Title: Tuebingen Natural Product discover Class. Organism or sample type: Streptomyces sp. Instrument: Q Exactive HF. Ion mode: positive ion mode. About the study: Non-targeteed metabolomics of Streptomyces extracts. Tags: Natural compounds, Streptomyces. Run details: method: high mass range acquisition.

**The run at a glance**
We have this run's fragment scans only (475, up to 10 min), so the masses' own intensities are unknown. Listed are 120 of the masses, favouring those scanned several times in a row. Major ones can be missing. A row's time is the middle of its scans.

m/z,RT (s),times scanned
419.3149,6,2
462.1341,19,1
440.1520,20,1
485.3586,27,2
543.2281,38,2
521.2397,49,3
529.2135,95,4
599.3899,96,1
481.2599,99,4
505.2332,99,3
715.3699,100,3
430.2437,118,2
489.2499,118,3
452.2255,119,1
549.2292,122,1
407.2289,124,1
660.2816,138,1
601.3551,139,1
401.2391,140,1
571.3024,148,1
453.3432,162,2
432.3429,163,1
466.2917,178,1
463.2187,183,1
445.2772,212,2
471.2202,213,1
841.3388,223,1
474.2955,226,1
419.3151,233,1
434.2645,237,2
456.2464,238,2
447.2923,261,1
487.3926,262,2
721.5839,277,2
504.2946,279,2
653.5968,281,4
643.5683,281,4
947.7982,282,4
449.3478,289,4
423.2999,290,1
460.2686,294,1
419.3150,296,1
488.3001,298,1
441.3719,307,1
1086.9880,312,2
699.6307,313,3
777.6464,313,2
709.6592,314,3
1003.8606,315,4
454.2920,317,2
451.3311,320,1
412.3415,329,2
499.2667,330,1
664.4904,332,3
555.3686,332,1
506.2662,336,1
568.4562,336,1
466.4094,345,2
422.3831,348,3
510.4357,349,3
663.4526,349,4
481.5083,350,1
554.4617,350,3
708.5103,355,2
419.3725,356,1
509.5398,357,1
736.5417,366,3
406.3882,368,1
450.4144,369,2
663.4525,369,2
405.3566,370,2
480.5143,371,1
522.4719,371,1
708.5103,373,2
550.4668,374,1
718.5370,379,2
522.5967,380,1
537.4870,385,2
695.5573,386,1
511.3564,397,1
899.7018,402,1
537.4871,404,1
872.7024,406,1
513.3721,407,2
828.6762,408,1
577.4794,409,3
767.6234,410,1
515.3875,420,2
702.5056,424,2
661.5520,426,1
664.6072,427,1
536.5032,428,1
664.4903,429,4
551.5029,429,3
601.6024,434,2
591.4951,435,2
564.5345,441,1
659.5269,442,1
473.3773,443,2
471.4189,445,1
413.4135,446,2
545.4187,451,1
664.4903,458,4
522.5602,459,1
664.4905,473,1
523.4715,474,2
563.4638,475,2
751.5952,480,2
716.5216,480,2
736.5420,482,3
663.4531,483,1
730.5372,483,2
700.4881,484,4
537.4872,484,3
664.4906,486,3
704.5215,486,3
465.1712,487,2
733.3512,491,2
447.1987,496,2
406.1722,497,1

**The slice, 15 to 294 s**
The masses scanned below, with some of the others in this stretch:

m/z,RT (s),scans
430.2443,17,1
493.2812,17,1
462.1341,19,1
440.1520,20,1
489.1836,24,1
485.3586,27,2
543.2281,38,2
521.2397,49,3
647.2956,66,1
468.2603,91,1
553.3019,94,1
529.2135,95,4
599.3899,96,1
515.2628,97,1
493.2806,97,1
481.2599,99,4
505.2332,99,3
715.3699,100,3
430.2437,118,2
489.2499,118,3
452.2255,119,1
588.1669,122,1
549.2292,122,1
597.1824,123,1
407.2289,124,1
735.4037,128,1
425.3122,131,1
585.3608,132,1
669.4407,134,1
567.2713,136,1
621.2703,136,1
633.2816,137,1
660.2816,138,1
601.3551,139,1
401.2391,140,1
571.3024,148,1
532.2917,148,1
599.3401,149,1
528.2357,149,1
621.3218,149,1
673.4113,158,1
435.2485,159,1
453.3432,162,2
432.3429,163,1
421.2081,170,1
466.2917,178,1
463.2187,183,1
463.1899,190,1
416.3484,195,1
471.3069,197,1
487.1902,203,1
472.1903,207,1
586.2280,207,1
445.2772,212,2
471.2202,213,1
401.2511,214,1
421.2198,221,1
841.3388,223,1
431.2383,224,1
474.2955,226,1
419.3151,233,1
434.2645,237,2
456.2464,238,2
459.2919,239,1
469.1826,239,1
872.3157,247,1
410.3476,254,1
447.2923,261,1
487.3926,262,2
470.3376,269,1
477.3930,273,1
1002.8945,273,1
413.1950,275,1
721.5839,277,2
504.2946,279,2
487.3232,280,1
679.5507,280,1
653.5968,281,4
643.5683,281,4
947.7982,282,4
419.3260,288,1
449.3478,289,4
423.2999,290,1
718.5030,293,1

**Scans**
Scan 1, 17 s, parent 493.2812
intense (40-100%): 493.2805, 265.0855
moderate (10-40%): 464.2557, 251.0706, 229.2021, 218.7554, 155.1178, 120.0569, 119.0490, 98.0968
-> Tentatively O=C1C2c3cc(ccc3OC2c2ccc(O)cc2)C2CC(O)=NCCCN1CCCCNCCCN2 or a related isomer (C28H36N4O4, [M+H]+). Likely class: 2-arylbenzofuran flavonoids.
Possible structures for C28H36N4O4 [M+H]+ (probability):
- 0.18 O=C1C2c3cc(ccc3OC2c2ccc(O)cc2)C2CC(O)=NCCCN1CCCCNCCCN2
- 0.12 O=C1CC2NCCCNCCCCN(CCCN1)C(=O)C=Cc1ccc(O)c(c1)Oc1ccc2cc1
- 0.11 O=C1CC2NCCCNCCCCN(CCCN1)C(=O)C1c3c(cccc32)OC1c1ccc(O)cc1
- 0.06 O=C1CC2NCCCCNCCCN(CCCN1)C(=O)C1c3cc2ccc3OC1c1ccc(O)cc1
- 0.53 something else

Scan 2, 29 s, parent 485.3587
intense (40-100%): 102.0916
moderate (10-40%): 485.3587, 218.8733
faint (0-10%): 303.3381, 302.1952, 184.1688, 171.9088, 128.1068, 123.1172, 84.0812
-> [M+H]+ of C26H48N2O6, probably CC1(C)CC(OC(=O)CCC(=O)OC2CC(C)(C)N(CCO)C(C)(C)C2)CC(C)(C)N1CCO.
Possible structures for C26H48N2O6 [M+H]+ (probability):
- 0.70 CC1(C)CC(OC(=O)CCC(=O)OC2CC(C)(C)N(CCO)C(C)(C)C2)CC(C)(C)N1CCO
- 0.04 CCON1C(C)(C)CC(OC(=O)CCC(=O)OC2CC(C)(C)N(OCC)C(C)(C)C2)CC1(C)C
- 0.26 something else

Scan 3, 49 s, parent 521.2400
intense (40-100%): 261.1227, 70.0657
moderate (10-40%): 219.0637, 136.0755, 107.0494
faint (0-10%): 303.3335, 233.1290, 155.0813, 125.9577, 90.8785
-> Ion formula C28H33N4O6+; adduct and structure open. Likely class: Carboxylic acids and derivatives.

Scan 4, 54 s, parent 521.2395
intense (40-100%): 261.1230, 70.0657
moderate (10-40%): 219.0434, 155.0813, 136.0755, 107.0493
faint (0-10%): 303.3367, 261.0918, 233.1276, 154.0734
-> Ion formula C28H33N4O6+; adduct and structure open. Likely class: Carboxylic acids and derivatives.

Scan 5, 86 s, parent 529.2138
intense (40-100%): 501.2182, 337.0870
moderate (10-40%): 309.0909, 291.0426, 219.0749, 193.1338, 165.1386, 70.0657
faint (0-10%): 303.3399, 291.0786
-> By mass alone: 165.1386 C10H17N2+.

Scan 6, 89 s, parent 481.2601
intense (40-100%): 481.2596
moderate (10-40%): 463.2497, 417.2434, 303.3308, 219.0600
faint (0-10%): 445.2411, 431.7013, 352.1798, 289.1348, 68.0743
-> Neutral losses: H2O to 463.2497, 2 H2O to 445.2411.

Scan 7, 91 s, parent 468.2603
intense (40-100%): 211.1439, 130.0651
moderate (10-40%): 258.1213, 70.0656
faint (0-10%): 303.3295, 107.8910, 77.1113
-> By mass alone: 130.0651 C9H8N+, 70.0656 C4H8N+.

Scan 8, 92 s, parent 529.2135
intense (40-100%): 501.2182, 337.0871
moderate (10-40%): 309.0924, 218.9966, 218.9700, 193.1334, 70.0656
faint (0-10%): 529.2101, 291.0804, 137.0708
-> By mass alone: 137.0708 C7H9N2O+, 70.0656 C4H8N+.

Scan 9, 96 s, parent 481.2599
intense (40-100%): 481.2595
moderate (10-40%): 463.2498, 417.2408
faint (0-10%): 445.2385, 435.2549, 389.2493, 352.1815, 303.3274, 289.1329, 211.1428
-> Neutral losses: H2O to 463.2498, CH2O2 to 435.2549.

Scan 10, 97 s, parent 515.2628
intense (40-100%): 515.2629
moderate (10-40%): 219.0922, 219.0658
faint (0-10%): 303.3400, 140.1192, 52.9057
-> Tentatively O=C1C2c3cc(ccc3OC2c2ccc(O)cc2)C2CC(O)=NCCCN1CCCCNCCCN2 or a related isomer (C28H36N4O4, [M+Na]+). Another ion of the same compound would help confirm this.

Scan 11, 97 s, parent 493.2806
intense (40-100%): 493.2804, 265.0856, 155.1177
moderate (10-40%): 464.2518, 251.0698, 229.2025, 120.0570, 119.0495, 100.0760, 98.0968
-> Appears at about the same time as scan 10, and the two masses fit one molecule, C28H36N4O4, as [M+Na]+ there and [M+H]+ here. Tentatively O=C1C2c3cc(ccc3OC2c2ccc(O)cc2)C2CC(O)=NCCCN1CCCCNCCCN2 or a related isomer (C28H36N4O4, [M+H]+). Likely class: 2-arylbenzofuran flavonoids.
Possible structures for C28H36N4O4 [M+H]+ (probability):
- 0.30 O=C1C2c3cc(ccc3OC2c2ccc(O)cc2)C2CC(O)=NCCCN1CCCCNCCCN2
- 0.12 O=C1CC2NCCCNCCCCN(CCCN1)C(=O)C=Cc1ccc(O)c(c1)Oc1ccc2cc1
- 0.11 O=C1CC2NCCCNCCCCN(CCCN1)C(=O)C1c3c(cccc32)OC1c1ccc(O)cc1
- 0.06 O=C1CC2NCCCCNCCCN(CCCN1)C(=O)C1c3cc2ccc3OC1c1ccc(O)cc1
- 0.41 something else

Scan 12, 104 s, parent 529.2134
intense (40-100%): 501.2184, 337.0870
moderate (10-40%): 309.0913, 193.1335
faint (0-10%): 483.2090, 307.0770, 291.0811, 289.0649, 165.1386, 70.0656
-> By mass alone: 165.1386 C10H17N2+, 70.0656 C4H8N+.

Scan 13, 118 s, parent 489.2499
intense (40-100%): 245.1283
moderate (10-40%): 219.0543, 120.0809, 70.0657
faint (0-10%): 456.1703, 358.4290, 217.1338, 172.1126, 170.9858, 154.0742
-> Ion formula C28H33N4O4+; adduct and structure open. Likely class: Carboxylic acids and derivatives.

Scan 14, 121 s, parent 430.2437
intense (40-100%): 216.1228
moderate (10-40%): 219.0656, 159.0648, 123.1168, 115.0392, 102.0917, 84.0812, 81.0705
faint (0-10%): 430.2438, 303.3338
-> [M+H]+ of C21H35NO8; best candidate, uncertain: COC(=O)CCC(=O)OCCN1C(C)(C)CC(OC(=O)CCC(=O)OC)CC1(C)C. Likely class: Carboxylic acids and derivatives.
Possible structures for C21H35NO8 [M+H]+ (probability):
- 0.59 COC(=O)CCC(=O)OCCN1C(C)(C)CC(OC(=O)CCC(=O)OC)CC1(C)C
- 0.41 something else

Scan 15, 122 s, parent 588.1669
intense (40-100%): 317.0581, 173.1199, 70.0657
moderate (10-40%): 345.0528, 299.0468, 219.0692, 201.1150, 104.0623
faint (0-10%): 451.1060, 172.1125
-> By mass alone: 172.1125 C12H14N+, 70.0657 C4H8N+.

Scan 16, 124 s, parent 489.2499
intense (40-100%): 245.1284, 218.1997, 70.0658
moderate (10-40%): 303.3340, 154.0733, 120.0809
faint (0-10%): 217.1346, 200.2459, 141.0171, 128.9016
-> Ion formula C28H33N4O4+; adduct and structure open. Likely class: Carboxylic acids and derivatives.

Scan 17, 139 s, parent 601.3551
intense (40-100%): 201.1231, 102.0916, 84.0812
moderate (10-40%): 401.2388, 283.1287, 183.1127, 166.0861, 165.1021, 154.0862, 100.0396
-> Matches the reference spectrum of deferrioxamine E. Formula C27H48N6O9, ion [M+H]+, structure O=C1CCC(=O)N(O)CCCCCNC(=O)CCC(=O)N(O)CCCCCNC(=O)CCC(=O)N(O)CCCCCN1. No standard was run, so an isomer is possible. (Macrolactams)

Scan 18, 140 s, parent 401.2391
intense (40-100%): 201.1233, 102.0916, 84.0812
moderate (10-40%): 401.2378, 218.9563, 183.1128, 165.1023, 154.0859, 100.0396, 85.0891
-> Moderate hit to Bisucaberin, O=C1CCC(=O)N(O)CCCCCNC(=O)CCC(=O)N(O)CCCCCN1; C18H32N4O6 as [M+H]+. The formula is firmer than the structure. Compound class: Phenylpropanoids and polyketides > Macrolactams.

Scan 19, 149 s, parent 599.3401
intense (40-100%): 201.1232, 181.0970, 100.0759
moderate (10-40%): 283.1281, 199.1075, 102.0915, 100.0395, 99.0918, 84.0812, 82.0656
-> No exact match. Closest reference: desmethylenylnocardamine, O=C1CCC(=O)N(O)CCCCCNC(=O)CCC(=O)N(O)CCCCNC(=O)CCC(=O)N(O)CCCCCN1 ([M+H]+ 587.3399), shifted by +12.0000 (+C). (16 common, 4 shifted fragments) Likely C27H46N6O9, observed as [M+H]+. The scaffold is a hypothesis.

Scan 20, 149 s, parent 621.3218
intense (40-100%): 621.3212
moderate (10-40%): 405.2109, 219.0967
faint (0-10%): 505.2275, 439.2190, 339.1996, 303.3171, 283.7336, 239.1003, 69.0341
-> Comes out with scan 19, and the two masses fit one molecule, C27H46N6O9, as [M+H]+ there and [M+Na]+ here. That would make the ion C27H46N6NaO9+.

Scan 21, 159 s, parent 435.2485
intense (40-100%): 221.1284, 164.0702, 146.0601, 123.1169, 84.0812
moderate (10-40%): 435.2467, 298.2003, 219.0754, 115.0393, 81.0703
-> Likely formula C23H34N2O6 ([M+H]+, ion C23H35N2O6+). Likely class: Benzene and substituted derivatives.

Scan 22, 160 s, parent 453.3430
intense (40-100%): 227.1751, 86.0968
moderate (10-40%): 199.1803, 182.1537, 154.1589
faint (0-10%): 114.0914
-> Ion formula C24H45N4O4+; adduct and structure open. Likely class: Carboxylic acids and derivatives.

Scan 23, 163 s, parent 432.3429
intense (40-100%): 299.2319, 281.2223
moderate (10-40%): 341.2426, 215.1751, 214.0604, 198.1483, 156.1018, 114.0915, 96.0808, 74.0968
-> By mass alone: 156.1018 C8H14NO2+, 114.0915 C6H12NO+, 96.0808 C6H10N+, 74.0968 C4H12N+.

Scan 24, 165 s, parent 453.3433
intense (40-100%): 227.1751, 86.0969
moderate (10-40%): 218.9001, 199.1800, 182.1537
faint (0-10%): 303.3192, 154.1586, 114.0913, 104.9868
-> Ion formula C24H45N4O4+; adduct and structure open. Likely class: Carboxylic acids and derivatives.

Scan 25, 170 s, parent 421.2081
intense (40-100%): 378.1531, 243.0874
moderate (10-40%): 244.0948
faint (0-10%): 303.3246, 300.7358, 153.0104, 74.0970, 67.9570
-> Tentative formulas, best first: C20H29N4O6+, score 0.20.

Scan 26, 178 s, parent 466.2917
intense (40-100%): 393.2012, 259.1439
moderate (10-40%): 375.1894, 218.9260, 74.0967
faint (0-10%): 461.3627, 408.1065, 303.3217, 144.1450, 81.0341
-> By mass alone: 81.0341 C5H5O+, 74.0967 C4H12N+.

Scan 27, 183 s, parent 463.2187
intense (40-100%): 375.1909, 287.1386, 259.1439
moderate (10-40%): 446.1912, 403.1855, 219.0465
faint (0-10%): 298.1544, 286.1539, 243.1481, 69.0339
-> Ion formula C22H31N4O7+; adduct and structure open.

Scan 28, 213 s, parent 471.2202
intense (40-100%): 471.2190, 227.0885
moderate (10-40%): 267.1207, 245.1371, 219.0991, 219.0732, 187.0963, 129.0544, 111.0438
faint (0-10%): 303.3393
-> Likely formula C21H36O10 ([M+Na]+, ion C21H36NaO10+).

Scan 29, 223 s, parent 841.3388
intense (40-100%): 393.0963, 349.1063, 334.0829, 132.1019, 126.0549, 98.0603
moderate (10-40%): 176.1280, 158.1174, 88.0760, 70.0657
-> Likely formula C42H52N2O16 ([M+H]+, ion C42H53N2O16+). Likely class: Anthracyclines.
Possible structures for C42H52N2O16 [M+H]+ (probability):
- 0.44 CCC1(O)CC(OC2CC(N(C)C)C(OC3CC(O)C(OC4OC(C)C(=O)C=C4N)C(C)O3)C(C)O2)c2c(cc3c(c2O)C(=O)c2c(O)ccc(O)c2C3=O)C1C(=O)OC
- 0.11 11-Hydroxy-aclacinomycin X, CCC1(O)CC(OC2CC(N(C)C)C(OC3CC(O)C(OC4OC(C)C(=O)C=C4N)C(C)O3)C(C)O2)c2c(O)c3c(c(O)c2C1C(=O)OC)C(=O)c1cccc(O)c1C3=O
- 0.45 something else

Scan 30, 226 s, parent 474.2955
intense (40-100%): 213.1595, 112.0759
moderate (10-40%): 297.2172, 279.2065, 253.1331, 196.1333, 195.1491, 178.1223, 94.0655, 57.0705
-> By mass alone: 112.0759 C6H10NO+, 94.0655 C6H8N+.

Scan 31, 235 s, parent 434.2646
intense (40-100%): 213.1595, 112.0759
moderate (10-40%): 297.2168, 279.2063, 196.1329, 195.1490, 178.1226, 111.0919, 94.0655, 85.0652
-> Likely formula C23H35N3O5 ([M+H]+, ion C23H36N3O5+).

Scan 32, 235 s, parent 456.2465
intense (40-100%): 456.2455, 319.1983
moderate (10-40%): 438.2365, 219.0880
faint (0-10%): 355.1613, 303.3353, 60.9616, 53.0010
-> Comes out with scan 31, and the two masses fit one molecule, C23H35N3O5, as [M+H]+ there and [M+Na]+ here. The ion is then C23H35N3NaO5+.

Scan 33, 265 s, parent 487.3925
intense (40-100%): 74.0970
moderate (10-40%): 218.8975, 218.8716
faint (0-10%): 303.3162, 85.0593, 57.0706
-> By mass alone: 74.0970 C4H12N+. Tentative formulas, best first: C27H55N2O3S+, score 0.15.

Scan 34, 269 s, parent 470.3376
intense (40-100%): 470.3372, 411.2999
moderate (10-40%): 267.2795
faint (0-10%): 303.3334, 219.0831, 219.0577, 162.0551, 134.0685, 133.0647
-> By mass alone: 133.0647 C9H9O+. Tentative formulas, best first: C28H44N3O3+, score 0.37.

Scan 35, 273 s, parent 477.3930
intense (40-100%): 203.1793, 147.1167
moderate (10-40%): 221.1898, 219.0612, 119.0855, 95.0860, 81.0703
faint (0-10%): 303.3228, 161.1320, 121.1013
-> Ion formula C30H53O4+; adduct and structure open.

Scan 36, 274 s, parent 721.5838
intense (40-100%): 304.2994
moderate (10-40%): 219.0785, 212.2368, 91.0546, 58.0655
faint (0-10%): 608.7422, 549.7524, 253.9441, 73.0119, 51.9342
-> By mass alone: 91.0546 C7H7+, 58.0655 C3H8N+.

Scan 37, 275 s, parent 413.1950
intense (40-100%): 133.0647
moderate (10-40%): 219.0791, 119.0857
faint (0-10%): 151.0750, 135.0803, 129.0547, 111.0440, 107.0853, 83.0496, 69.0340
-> By mass alone: 119.0857 C9H11+, 111.0440 C6H7O2+, 107.0853 C8H11+, 83.0496 C5H7O+, 69.0340 C4H5O+.

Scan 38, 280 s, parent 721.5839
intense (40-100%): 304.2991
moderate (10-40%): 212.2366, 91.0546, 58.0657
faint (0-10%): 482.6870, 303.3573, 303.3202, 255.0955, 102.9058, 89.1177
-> By mass alone: 91.0546 C7H7+, 58.0657 C3H8N+.

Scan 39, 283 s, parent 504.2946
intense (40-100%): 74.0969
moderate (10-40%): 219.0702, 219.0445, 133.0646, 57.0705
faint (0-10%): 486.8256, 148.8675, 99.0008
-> By mass alone: 133.0646 C9H9O+, 74.0969 C4H12N+.

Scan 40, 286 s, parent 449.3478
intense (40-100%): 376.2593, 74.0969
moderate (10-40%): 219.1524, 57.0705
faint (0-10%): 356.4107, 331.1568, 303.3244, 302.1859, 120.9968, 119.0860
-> By mass alone: 119.0860 C9H11+, 74.0969 C4H12N+. Tentative formulas, best first: C25H45N4O3+, score 0.43.

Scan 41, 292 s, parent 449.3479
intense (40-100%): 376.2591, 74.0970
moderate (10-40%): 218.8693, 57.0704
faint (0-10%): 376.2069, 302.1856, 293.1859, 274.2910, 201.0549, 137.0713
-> By mass alone: 74.0970 C4H12N+, 57.0704 C4H9+. Tentative formulas, best first: C25H45N4O3+, score 0.66. Top candidate: [M+H]+ of C25H44N4O3.

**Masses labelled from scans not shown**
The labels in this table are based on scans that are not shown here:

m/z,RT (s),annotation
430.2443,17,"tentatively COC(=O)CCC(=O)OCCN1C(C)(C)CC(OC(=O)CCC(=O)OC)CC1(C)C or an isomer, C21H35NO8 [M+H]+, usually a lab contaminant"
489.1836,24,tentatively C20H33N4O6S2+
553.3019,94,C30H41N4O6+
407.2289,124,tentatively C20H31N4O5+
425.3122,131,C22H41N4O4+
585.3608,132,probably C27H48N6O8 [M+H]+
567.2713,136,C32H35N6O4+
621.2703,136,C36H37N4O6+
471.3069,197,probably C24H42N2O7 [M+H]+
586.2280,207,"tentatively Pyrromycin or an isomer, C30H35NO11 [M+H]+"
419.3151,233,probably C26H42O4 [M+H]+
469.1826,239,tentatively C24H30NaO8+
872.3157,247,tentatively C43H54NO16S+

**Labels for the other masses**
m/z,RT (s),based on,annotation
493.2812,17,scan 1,"tentatively O=C1C2c3cc(ccc3OC2c2ccc(O)cc2)C2CC(O)=NCCCN1CCCCNCCCN2 or an isomer, C28H36N4O4 [M+H]+"
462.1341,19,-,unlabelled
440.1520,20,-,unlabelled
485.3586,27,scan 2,"likely CC1(C)CC(OC(=O)CCC(=O)OC2CC(C)(C)N(CCO)C(C)(C)C2)CC(C)(C)N1CCO, C26H48N2O6 [M+H]+, usually a lab contaminant"
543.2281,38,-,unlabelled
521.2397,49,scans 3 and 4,C28H33N4O6+
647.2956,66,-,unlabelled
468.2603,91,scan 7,unlabelled
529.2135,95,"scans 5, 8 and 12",unlabelled
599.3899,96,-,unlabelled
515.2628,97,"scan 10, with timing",probably [M+Na]+ of the molecule that gives 493.2806 (C28H36N4O4)
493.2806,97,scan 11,"tentatively O=C1C2c3cc(ccc3OC2c2ccc(O)cc2)C2CC(O)=NCCCN1CCCCNCCCN2 or an isomer, C28H36N4O4 [M+H]+"
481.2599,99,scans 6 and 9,unlabelled
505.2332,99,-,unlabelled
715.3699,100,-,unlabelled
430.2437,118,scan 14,"tentatively COC(=O)CCC(=O)OCCN1C(C)(C)CC(OC(=O)CCC(=O)OC)CC1(C)C, C21H35NO8 [M+H]+, usually a lab contaminant"
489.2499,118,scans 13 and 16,C28H33N4O4+
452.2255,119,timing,"probably [M+Na]+ of the molecule that gives 430.2437 (C21H35NO8), usually a lab contaminant"
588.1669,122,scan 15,unlabelled
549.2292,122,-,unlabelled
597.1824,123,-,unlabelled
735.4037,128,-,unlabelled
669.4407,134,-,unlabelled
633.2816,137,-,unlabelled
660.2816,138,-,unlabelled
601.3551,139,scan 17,"putatively deferrioxamine E, C27H48N6O9 [M+H]+"
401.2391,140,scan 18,"tentatively Bisucaberin or an isomer, C18H32N4O6 [M+H]+"
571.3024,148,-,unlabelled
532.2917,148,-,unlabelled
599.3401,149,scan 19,probably C27H46N6O9 [M+H]+
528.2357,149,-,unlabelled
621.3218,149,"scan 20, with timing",probably [M+Na]+ of the molecule that gives 599.3401 (C27H46N6O9)
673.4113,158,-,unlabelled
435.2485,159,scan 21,probably C23H34N2O6 [M+H]+
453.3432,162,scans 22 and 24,C24H45N4O4+
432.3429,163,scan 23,unlabelled
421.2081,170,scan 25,unlabelled
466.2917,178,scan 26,unlabelled
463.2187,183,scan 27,C22H31N4O7+
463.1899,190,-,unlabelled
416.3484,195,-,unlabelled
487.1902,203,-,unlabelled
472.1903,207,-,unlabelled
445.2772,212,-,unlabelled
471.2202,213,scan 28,probably C21H36O10 [M+Na]+
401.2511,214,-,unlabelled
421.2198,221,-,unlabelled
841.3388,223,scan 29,probably C42H52N2O16 [M+H]+
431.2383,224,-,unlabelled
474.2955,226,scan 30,unlabelled
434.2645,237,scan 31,probably C23H35N3O5 [M+H]+
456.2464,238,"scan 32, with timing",probably [M+Na]+ of the molecule that gives 434.2645 (C23H35N3O5)
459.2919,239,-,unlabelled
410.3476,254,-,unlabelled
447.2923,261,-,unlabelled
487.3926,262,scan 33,unlabelled
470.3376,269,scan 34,unlabelled
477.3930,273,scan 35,C30H53O4+
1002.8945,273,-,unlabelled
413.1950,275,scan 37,unlabelled
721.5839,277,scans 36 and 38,unlabelled
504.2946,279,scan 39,unlabelled
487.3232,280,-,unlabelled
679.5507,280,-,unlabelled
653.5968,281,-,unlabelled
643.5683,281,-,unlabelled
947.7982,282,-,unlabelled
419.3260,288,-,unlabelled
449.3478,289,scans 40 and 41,unlabelled
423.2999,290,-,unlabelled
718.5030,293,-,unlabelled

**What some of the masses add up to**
- At 97 s, 2 masses probably come from one molecule, tentatively O=C1C2c3cc(ccc3OC2c2ccc(O)cc2)C2CC(O)=NCCCN1CCCCNCCCN2 or an isomer (C28H36N4O4): 493.2806 [M+H]+ and 515.2628 [M+Na]+.
- At 118 s, 2 masses probably come from one molecule, tentatively COC(=O)CCC(=O)OCCN1C(C)(C)CC(OC(=O)CCC(=O)OC)CC1(C)C (C21H35NO8), usually a lab contaminant: 430.2437 [M+H]+ and 452.2255 [M+Na]+.
- At 149 s, 2 masses probably come from one molecule, C27H46N6O9: 599.3401 [M+H]+ and 621.3218 [M+Na]+.
- At 237 s, 2 masses probably come from one molecule, C23H35N3O5: 434.2645 [M+H]+ and 456.2464 [M+Na]+.